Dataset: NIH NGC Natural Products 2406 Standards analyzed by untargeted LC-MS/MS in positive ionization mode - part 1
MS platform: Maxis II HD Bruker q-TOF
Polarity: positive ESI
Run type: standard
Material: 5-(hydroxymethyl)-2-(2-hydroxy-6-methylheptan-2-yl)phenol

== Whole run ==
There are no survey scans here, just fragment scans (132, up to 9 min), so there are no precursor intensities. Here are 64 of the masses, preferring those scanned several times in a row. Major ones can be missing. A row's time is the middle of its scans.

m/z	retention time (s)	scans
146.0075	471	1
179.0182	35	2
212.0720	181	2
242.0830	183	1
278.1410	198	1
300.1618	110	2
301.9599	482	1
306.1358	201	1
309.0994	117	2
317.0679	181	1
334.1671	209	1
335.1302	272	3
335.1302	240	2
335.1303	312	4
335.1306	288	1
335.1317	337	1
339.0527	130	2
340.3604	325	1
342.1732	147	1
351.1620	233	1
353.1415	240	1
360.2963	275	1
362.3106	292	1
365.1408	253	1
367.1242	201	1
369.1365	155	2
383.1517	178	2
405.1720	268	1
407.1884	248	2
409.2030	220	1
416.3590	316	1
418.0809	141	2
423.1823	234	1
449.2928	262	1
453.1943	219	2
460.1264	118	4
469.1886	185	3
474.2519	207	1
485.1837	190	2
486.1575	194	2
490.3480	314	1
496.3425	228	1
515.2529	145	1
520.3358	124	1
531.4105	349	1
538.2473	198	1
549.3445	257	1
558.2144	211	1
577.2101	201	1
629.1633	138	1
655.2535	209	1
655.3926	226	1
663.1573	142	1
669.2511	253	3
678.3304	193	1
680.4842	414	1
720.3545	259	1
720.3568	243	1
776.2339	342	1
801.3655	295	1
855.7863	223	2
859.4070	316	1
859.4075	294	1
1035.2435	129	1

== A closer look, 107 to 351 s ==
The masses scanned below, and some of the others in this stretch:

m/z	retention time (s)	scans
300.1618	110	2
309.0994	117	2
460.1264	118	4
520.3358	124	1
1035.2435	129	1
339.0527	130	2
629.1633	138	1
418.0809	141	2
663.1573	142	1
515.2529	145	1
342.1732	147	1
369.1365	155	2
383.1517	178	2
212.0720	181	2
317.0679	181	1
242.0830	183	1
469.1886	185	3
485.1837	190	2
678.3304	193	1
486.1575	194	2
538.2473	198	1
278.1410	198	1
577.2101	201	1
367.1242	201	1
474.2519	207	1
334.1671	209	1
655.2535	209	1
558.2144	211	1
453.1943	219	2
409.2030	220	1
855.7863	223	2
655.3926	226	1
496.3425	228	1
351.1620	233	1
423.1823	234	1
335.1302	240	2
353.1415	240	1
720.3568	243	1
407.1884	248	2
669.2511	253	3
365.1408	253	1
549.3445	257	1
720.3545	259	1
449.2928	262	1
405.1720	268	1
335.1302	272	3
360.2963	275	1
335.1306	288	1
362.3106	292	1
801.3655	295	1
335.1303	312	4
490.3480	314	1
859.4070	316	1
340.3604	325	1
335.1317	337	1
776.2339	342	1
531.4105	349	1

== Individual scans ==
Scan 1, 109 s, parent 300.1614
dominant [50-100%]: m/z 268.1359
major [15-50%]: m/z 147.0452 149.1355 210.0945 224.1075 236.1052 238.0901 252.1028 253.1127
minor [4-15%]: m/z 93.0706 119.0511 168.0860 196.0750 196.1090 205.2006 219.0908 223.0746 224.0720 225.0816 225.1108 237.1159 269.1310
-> Ion C18H22NO3+, likely [M+H]+ of C18H21NO3; structure open.
Structure candidates for C18H21NO3 [M+H]+, most likely first:
Erysodine, COc1cc2c(cc1O)CCN1CC=C3C=CC(OC)CC321, p=24%
something else, p=76%
Peak formulas, by exact mass:
93.0706: C7H9+
147.0452: C9H7O2+ (C9H15NO lost)
196.0750: C13H10NO+ (C5H12O2 lost)
223.0746: C15H11O2+
224.1075: C15H14NO+ (C3H8O2 lost)
236.1052: C16H14NO+
252.1028: C16H14NO2+
268.1359: C17H18NO2+ (CH4O lost)

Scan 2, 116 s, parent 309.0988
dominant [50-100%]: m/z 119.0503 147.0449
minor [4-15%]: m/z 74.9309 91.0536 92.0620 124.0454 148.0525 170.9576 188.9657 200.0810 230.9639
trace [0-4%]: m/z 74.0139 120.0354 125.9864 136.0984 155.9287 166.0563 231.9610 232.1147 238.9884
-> [M+H-H2O]+ of C15H18O8; a weak lead is O=C(C=Cc1ccc(O)cc1)OC1C(O)OC(CO)C(O)C1O or something close to it. Class: Cinnamic acids and derivatives.
Peak formulas, by exact mass:
91.0536: C7H7+
119.0503: C8H7O+ (C7H10O6 lost)
147.0449: C9H7O2+ (C6H10O5 lost)

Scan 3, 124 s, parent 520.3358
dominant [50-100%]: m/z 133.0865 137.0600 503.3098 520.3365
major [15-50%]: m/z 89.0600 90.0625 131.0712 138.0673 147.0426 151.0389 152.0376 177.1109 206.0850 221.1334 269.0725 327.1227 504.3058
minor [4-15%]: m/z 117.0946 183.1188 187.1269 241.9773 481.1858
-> Tentative composition C22H50NO12+. Class: Organooxygen compounds.
Peak formulas, by exact mass:
89.0600: C4H9O2+
131.0712: C6H11O3+
133.0865: C6H13O3+
137.0600: C8H9O2+
147.0426: C9H7O2+
151.0389: C8H7O3+
177.1109: C8H17O4+
183.1188: C14H15+
221.1334: C17H17+
503.3098: C22H47O12+ (NH3 lost)
504.3058: C21H46NO12+ (CH4 lost)
520.3365: C22H50NO12+ precursor

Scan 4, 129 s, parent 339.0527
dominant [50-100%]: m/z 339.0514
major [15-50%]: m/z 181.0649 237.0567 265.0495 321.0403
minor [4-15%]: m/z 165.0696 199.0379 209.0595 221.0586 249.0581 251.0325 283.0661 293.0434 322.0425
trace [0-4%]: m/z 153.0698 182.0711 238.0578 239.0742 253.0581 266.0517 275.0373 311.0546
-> Ion C18H11O7+, likely [M+H]+ of C18H10O7; structure open.
Structure candidates for C18H10O7 [M+H]+, most likely first:
O=c1ccc2ccc(O)c(-c3cc4cc(O)c(O)cc4oc3=O)c2o1 (in silico), p=4%
O=c1ccc2cc(-c3c(O)c(O)cc4ccc(=O)oc34)c(O)cc2o1 (in silico), p=4%
O=c1ccc2ccc(O)c(-c3c(O)c(O)cc4ccc(=O)oc34)c2o1 (in silico), p=3%
something else, p=89%
Peak formulas, by exact mass:
199.0379: C12H7O3+ (C6H4O4 lost)
209.0595: C14H9O2+ (C4H2O5 lost)
221.0586: C15H9O2+ (C3H2O5 lost)
237.0567: C15H9O3+ (C3H2O4 lost)
265.0495: C16H9O4+ (C2H2O3 lost)
293.0434: C17H9O5+ (CH2O2 lost)
311.0546: C17H11O6+ (CO lost)
339.0514: C18H11O7+ precursor

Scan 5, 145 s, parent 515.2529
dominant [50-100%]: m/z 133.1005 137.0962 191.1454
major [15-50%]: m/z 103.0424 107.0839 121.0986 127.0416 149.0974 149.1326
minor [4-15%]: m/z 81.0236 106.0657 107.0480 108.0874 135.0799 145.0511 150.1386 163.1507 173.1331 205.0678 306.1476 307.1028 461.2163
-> Tentative composition C25H39O11+.
Peak formulas, by exact mass:
107.0480: C7H7O+
107.0839: C8H11+
133.1005: C10H13+
135.0799: C9H11O+
137.0962: C9H13O+
145.0511: C6H9O4+
149.0974: C10H13O+
149.1326: C11H17+
173.1331: C13H17+
191.1454: C13H19O+
307.1028: C12H19O9+
461.2163: C25H33O8+ (3 H2O lost)

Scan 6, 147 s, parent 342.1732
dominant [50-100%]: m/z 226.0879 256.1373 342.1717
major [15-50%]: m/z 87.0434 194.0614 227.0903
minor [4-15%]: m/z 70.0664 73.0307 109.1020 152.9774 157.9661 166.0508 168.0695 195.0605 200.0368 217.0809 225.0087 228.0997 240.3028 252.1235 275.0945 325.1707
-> Tentative composition C20H24NO4+.
Peak formulas, by exact mass:
70.0664: C4H8N+
87.0434: C4H7O2+
109.1020: C8H13+
166.0508: C8H8NO3+ (C12H16O lost)
194.0614: C13H8NO+ (C7H16O3 lost)
226.0879: C14H12NO2+ (C6H12O2 lost)
228.0997: C14H14NO2+ (C6H10O2 lost)
252.1235: C13H18NO4+ (C7H6 lost)
342.1717: C20H24NO4+ precursor

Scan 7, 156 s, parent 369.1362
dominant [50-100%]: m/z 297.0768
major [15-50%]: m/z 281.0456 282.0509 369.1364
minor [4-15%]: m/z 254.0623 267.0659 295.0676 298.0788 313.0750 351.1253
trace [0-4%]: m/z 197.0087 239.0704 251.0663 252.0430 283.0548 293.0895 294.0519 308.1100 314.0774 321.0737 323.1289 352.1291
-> Ion C21H21O6+, likely [M+H]+ of C21H20O6; structure open.
Peak formulas, by exact mass:
267.0659: C16H11O4+ (C5H10O2 lost)
281.0456: C16H9O5+ (C5H12O lost)
297.0768: C17H13O5+ (C4H8O lost)
351.1253: C21H19O5+ (H2O lost)
369.1364: C21H21O6+ precursor

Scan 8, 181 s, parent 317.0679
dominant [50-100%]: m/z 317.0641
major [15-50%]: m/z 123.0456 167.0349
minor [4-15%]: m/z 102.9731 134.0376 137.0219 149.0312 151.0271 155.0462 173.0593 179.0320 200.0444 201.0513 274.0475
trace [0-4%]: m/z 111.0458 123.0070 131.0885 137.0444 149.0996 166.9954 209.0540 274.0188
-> Tentative composition C16H13O7+.

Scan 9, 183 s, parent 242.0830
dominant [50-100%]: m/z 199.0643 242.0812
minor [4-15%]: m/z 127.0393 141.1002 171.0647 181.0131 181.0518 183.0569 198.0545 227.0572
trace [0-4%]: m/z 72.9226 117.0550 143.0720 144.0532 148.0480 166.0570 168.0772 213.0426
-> Ion C14H12NO3+, likely [M+H]+ of C14H11NO3; structure open.
Peak formulas, by exact mass:
127.0393: C6H7O3+ (C8H5N lost)
198.0545: C12H8NO2+ (C2H4O lost)
242.0812: C14H12NO3+ precursor

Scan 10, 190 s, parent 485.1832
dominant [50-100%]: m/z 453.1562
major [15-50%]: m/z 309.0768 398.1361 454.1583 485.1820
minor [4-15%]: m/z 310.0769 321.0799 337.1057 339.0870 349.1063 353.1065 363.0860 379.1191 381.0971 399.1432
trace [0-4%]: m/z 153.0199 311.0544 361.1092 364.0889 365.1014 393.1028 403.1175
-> Reads as metal adduct ion.

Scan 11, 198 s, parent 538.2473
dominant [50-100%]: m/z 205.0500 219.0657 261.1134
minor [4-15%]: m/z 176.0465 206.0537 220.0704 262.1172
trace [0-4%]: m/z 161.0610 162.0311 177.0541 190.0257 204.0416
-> Tentatively 8-hydroxy-7-methoxy-3-(2-methylbut-3-en-2-yl)chromen-2-one, C=CC(C)(C)c1cc2ccc(OC)c(O)c2oc1=O (C15H16O4, [2M+NH4]+). Another ion of the same compound would help confirm this.
Peak formulas, by exact mass:
205.0500: C11H9O4+
219.0657: C12H11O4+
261.1134: C15H17O4+

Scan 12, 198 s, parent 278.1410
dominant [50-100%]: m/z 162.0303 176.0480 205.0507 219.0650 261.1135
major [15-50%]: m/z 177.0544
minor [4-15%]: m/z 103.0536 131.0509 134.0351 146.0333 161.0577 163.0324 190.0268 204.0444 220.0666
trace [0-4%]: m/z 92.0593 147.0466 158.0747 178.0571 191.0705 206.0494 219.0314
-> Elutes with scan 11, and the two masses fit one molecule, C15H16O4, as [2M+NH4]+ there and [M+NH4]+ here. So this ion is probably C15H20NO4+.
Peak formulas, by exact mass:
103.0536: C8H7+ (C7H13NO4 lost)
131.0509: C9H7O+ (C6H13NO3 lost)
177.0544: C10H9O3+ (C5H11NO lost)
205.0507: C11H9O4+ (C4H11N lost)
219.0650: C12H11O4+ (C3H9N lost)
261.1135: C15H17O4+ (NH3 lost)

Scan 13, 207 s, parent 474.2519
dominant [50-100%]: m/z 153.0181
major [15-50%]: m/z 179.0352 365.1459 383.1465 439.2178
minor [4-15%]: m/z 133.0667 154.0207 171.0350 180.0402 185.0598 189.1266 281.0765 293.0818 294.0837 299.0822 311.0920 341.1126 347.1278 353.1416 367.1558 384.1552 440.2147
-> Tentative composition C26H36NO7+.
Peak formulas, by exact mass:
133.0667: C9H9O+
153.0181: C7H5O4+
179.0352: C9H7O4+
185.0598: C12H9O2+
189.1266: C13H17O+

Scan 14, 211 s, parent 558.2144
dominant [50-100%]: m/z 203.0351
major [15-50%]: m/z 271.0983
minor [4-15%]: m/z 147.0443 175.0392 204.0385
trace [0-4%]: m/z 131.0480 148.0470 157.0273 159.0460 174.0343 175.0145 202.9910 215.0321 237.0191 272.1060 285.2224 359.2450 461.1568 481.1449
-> [2M+NH4]+ of C16H14O4; a weak lead is Imperatorin, CC(C)=CCOc1c2occc2cc2ccc(=O)oc12 or something close to it. Another ion of the same compound would help confirm this.
Peak formulas, by exact mass:
147.0443: C9H7O2+
175.0392: C10H7O3+
203.0351: C11H7O4+
271.0983: C16H15O4+

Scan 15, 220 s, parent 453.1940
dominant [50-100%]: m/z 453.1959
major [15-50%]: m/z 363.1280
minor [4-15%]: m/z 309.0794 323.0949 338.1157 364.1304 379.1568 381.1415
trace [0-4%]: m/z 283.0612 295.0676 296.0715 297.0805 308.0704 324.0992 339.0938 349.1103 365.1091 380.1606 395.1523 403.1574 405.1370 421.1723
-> Reads as metal adduct ion.

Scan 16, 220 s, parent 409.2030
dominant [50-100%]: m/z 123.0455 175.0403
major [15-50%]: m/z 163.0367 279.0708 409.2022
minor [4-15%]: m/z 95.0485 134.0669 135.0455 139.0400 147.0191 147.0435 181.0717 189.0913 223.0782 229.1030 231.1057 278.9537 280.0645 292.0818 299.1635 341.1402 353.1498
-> Tentatively CC(C)=CCc1cc2c(c(CC=C(C)C)c1O)OCC(c1ccc(O)cc1O)C2=O (C25H28O5, [M+H]+). Class: Isoflavonoids.
Structure candidates for C25H28O5 [M+H]+, most likely first:
CC(C)=CCc1cc2c(c(CC=C(C)C)c1O)OCC(c1ccc(O)cc1O)C2=O, p=53%
CC(C)=CCc1c(O)ccc(C2COc3c(ccc(O)c3CC=C(C)C)C2=O)c1O, p=6%
CC(C)=CCc1cc2c(cc1O)OCC(c1ccc(O)c(CC=C(C)C)c1O)C2=O, p=4%
something else, p=37%
Peak formulas, by exact mass:
95.0485: C6H7O+
123.0455: C7H7O2+
135.0455: C8H7O2+
139.0400: C7H7O3+
147.0435: C9H7O2+
175.0403: C10H7O3+
189.0913: C12H13O2+
229.1030: C18H13+ (C7H16O5 lost)
299.1635: C19H23O3+ (C6H6O2 lost)
341.1402: C20H21O5+ (C5H8 lost)
409.2022: C25H29O5+ precursor

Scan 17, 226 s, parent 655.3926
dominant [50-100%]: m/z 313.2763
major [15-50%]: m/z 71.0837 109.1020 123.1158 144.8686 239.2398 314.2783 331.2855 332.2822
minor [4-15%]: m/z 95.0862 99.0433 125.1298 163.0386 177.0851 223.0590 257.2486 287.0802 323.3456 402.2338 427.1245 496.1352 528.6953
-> Tentative composition C31H59O14+.
Peak formulas, by exact mass:
71.0837: C5H11+
95.0862: C7H11+
99.0433: C5H7O2+
109.1020: C8H13+
123.1158: C9H15+
163.0386: C9H7O3+
223.0590: C11H11O5+
239.2398: C16H31O+
257.2486: C16H33O2+
313.2763: C19H37O3+
331.2855: C19H39O4+

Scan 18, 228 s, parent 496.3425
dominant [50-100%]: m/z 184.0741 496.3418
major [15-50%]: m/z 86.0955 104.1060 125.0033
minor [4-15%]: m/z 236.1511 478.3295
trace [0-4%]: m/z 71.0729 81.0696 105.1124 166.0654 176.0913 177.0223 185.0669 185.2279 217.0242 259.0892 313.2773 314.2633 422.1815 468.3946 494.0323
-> Composition C24H51NO7P+; not identified further. Class: Glycerophospholipids.
Peak formulas, by exact mass:
86.0955: C5H12N+
104.1060: C5H14NO+
478.3295: C24H49NO6P+ (H2O lost)
496.3418: C24H51NO7P+ precursor

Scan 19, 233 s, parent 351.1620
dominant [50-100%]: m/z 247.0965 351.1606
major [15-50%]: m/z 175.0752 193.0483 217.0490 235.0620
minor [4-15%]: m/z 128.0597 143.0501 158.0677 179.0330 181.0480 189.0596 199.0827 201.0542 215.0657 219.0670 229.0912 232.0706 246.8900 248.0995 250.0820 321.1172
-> Tentative composition C22H23O4+. Class: Flavonoids.
Peak formulas, by exact mass:
143.0501: C10H7O+
175.0752: C11H11O2+ (C11H12O2 lost)
179.0330: C9H7O4+ (C13H16 lost)
181.0480: C9H9O4+ (C13H14 lost)
193.0483: C10H9O4+ (C12H14 lost)
201.0542: C12H9O3+ (C10H14O lost)
217.0490: C12H9O4+ (C10H14 lost)
219.0670: C12H11O4+ (C10H12 lost)
247.0965: C14H15O4+ (C8H8 lost)
351.1606: C22H23O4+ precursor

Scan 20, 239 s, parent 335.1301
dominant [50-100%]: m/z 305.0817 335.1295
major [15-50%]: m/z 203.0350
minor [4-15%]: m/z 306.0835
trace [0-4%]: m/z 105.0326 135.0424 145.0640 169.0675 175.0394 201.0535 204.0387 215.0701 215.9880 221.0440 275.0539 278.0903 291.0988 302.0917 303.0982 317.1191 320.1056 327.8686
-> [M+H]+ of C21H18O4; probably Isopongaflavone, COc1cc2c(c3oc(-c4ccccc4)cc(=O)c13)C=CC(C)(C)O2 or a near isomer.
Peak formulas, by exact mass:
105.0326: C7H5O+
203.0350: C11H7O4+ (C10H12 lost)
303.0982: C20H15O3+ (CH4O lost)
305.0817: C19H13O4+ (C2H6 lost)
317.1191: C21H17O3+ (H2O lost)
335.1295: C21H19O4+ precursor

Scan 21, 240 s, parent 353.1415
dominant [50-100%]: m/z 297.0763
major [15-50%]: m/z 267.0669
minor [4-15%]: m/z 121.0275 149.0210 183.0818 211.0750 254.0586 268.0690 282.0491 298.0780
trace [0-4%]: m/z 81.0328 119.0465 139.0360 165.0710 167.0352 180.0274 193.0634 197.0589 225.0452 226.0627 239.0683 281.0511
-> Ion C21H21O5+, likely [M+H]+ of C21H20O5; structure open.
Structure candidates for C21H20O5 [M+H]+, most likely first:
Gancaonin G, COc1cc2occ(-c3ccc(O)cc3)c(=O)c2c(O)c1CC=C(C)C, p=6%
Gancaonin A, COc1ccc(-c2coc3cc(O)c(CC=C(C)C)c(O)c3c2=O)cc1, p=4%
something else, p=90%
Peak formulas, by exact mass:
121.0275: C7H5O2+
183.0818: C13H11O+ (C8H10O4 lost)
211.0750: C14H11O2+ (C7H10O3 lost)
267.0669: C16H11O4+ (C5H10O lost)
297.0763: C17H13O5+ (C4H8 lost)

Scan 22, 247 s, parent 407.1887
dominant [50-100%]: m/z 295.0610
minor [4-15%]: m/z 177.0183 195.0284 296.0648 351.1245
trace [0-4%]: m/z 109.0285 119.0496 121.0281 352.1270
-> Ion C25H27O5+, likely [M+H]+ of C25H26O5; structure open. Class: Isoflavonoids.
Peak formulas, by exact mass:
177.0183: C9H5O4+
195.0284: C9H7O5+
295.0610: C17H11O5+ (C8H16 lost)
351.1245: C21H19O5+ (C4H8 lost)

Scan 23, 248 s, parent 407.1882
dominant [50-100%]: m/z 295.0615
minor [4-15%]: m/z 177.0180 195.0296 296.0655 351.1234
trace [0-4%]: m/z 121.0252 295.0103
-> Ion C25H27O5+, likely [M+H]+ of C25H26O5; structure open. Class: Isoflavonoids.
Peak formulas, by exact mass:
177.0180: C9H5O4+
195.0296: C9H7O5+
295.0615: C17H11O5+ (C8H16 lost)
351.1234: C21H19O5+ (C4H8 lost)

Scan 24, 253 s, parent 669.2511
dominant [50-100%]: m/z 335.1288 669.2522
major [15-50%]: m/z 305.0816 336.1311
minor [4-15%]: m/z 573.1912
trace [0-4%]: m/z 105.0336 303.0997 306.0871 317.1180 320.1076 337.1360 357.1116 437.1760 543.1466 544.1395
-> [2M+H]+ of C21H18O4; a weak lead is Isopongaflavone, COc1cc2c(c3oc(-c4ccccc4)cc(=O)c13)C=CC(C)(C)O2 or something close to it. Another ion of the same compound would help confirm this.
Peak formulas, by exact mass:
305.0816: C19H13O4+
335.1288: C21H19O4+
573.1912: C36H29O7+ (C6H8O lost)
669.2522: C42H37O8+ precursor

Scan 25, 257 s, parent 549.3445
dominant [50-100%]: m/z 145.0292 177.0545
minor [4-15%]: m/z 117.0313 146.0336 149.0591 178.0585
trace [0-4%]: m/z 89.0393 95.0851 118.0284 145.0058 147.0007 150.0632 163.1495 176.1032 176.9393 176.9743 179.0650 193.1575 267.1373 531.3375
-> Ion C31H49O8+, likely [M+H]+ of C31H48O8; structure open.
Peak formulas, by exact mass:
145.0292: C9H5O2+
149.0591: C9H9O2+
177.0545: C10H9O3+

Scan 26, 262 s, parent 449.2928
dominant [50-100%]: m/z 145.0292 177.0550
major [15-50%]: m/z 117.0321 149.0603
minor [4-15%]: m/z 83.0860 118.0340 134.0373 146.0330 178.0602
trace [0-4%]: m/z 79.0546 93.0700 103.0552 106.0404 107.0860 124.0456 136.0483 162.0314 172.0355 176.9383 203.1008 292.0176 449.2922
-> Ion C26H41O6+, likely [M+H]+ of C26H40O6; structure open. Class: Cinnamic acids and derivatives.
Structure candidates for C26H40O6 [M+H]+, most likely first:
16-feruloyloxypalmitic acid, COc1cc(C=CC(=O)OCCCCCCCCCCCCCCCC(=O)O)ccc1O, p=48%
COC(=O)CCCCCCCCCCCCCCOC(=O)C=Cc1ccc(O)c(OC)c1 (in silico), p=3%
something else, p=49%
Peak formulas, by exact mass:
83.0860: C6H11+
117.0321: C8H5O+
145.0292: C9H5O2+
149.0603: C9H9O2+
177.0550: C10H9O3+
449.2922: C26H41O6+ precursor

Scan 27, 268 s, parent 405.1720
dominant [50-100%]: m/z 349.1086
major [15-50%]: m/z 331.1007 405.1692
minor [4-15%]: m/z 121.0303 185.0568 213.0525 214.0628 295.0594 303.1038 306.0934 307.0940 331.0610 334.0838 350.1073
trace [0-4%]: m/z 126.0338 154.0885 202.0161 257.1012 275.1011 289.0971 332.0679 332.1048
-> [M+H]+ of C25H24O5; probably osajin, CC(C)=CCc1c2c(c3occ(-c4ccc(O)cc4)c(=O)c3c1O)C=CC(C)(C)O2 or a near isomer. Class: Isoflavonoids.
Structure candidates for C25H24O5 [M+H]+, most likely first:
osajin, CC(C)=CCc1c2c(c3occ(-c4ccc(O)cc4)c(=O)c3c1O)C=CC(C)(C)O2, p=44%
Warangalone, CC(C)=CCc1c2c(c(O)c3c(=O)c(-c4ccc(O)cc4)coc13)C=CC(C)(C)O2, p=3%
something else, p=53%
Peak formulas, by exact mass:
121.0303: C7H5O2+
213.0525: C13H9O3+ (C12H16O2 lost)
295.0594: C17H11O5+ (C8H14 lost)
303.1038: C20H15O3+ (C5H10O2 lost)
307.0940: C19H15O4+ (C6H10O lost)
349.1086: C21H17O5+ (C4H8 lost)
405.1692: C25H25O5+ precursor

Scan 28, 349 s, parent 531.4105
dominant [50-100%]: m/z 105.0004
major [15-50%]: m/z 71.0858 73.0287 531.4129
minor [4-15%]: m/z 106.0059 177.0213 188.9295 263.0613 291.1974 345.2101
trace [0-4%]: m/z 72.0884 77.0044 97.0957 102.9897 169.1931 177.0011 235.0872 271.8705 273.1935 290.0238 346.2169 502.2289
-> Ion C30H59O5S+, likely [M+H]+ of C30H58O5S; structure open. Class: Carboxylic acids and derivatives.
Structure candidates for C30H58O5S [M+H]+, most likely first:
Didodecyl 3,3'-sulphinylbispropionate, CCCCCCCCCCCCOC(=O)CC[S+]([O-])CCC(=O)OCCCCCCCCCCCC, p=44%
CCCCCCCCCCCCOC(=O)CCSCCC(=O)OCCCCCCC(O)CCCCC, p=4%
CCCCCCCCCCCCOC(=O)CCSCC(O)C(=O)OCCCCCCCCCCCC, p=3%
CCCCCCCCCCCCOC(=O)CCSCCC(=O)OCCCCCCCCCCCCO (in silico), p=3%
something else, p=46%
Peak formulas, by exact mass:
71.0858: C5H11+
73.0287: C3H5O2+
105.0004: C3H5O2S+
177.0213: C6H9O4S+
345.2101: C18H33O4S+ (C12H26O lost)
531.4129: C30H59O5S+ precursor

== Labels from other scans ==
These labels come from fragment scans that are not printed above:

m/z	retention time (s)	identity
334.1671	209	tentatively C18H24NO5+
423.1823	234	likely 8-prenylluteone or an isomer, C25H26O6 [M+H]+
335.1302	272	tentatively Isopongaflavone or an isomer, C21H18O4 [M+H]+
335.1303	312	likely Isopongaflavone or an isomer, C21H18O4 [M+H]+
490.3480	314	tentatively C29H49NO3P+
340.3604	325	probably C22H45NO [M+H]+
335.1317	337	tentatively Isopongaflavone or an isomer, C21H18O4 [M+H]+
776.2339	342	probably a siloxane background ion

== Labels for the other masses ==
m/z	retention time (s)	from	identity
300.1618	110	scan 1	probably C18H21NO3 [M+H]+
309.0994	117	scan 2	tentatively O=C(C=Cc1ccc(O)cc1)OC1C(O)OC(CO)C(O)C1O or an isomer, C15H18O8 [M+H-H2O]+
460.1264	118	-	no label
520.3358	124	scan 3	tentatively C22H50NO12+
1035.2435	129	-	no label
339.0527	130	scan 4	probably C18H10O7 [M+H]+
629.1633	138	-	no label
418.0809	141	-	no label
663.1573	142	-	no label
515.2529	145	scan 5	tentatively C25H39O11+
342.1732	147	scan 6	tentatively C20H24NO4+
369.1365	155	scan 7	probably C21H20O6 [M+H]+
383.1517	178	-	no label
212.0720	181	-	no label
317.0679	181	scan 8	tentatively C16H13O7+
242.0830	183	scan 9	probably C14H11NO3 [M+H]+
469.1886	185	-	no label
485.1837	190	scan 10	probably a metal adduct ion
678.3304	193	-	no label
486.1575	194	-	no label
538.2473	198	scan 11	tentatively 8-hydroxy-7-methoxy-3-(2-methylbut-3-en-2-yl)chromen-2-one, C15H16O4 [2M+NH4]+
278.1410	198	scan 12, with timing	probably [M+NH4]+ of the molecule that gives 538.2473 (C15H16O4)
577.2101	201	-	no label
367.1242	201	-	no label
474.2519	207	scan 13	tentatively C26H36NO7+
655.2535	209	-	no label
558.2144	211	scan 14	tentatively Imperatorin or an isomer, C16H14O4 [2M+NH4]+
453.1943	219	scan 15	probably a metal adduct ion
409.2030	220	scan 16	tentatively CC(C)=CCc1cc2c(c(CC=C(C)C)c1O)OCC(c1ccc(O)cc1O)C2=O, C25H28O5 [M+H]+
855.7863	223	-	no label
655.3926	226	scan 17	tentatively C31H59O14+
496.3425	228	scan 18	C24H51NO7P+
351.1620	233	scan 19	tentatively C22H23O4+
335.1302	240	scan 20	likely Isopongaflavone or an isomer, C21H18O4 [M+H]+
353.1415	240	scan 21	probably C21H20O5 [M+H]+
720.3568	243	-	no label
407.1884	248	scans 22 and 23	probably C25H26O5 [M+H]+
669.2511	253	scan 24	tentatively Isopongaflavone or an isomer, C21H18O4 [2M+H]+
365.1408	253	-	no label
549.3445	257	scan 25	probably C31H48O8 [M+H]+
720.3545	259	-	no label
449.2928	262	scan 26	probably C26H40O6 [M+H]+
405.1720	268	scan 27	likely osajin or an isomer, C25H24O5 [M+H]+
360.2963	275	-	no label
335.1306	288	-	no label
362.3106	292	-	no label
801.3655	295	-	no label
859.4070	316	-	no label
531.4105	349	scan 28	probably C30H58O5S [M+H]+

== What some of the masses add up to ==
- At 198 s, 2 masses probably come from one molecule, tentatively 8-hydroxy-7-methoxy-3-(2-methylbut-3-en-2-yl)chromen-2-one (C15H16O4): 538.2473 [2M+NH4]+ and 278.1410 [M+NH4]+.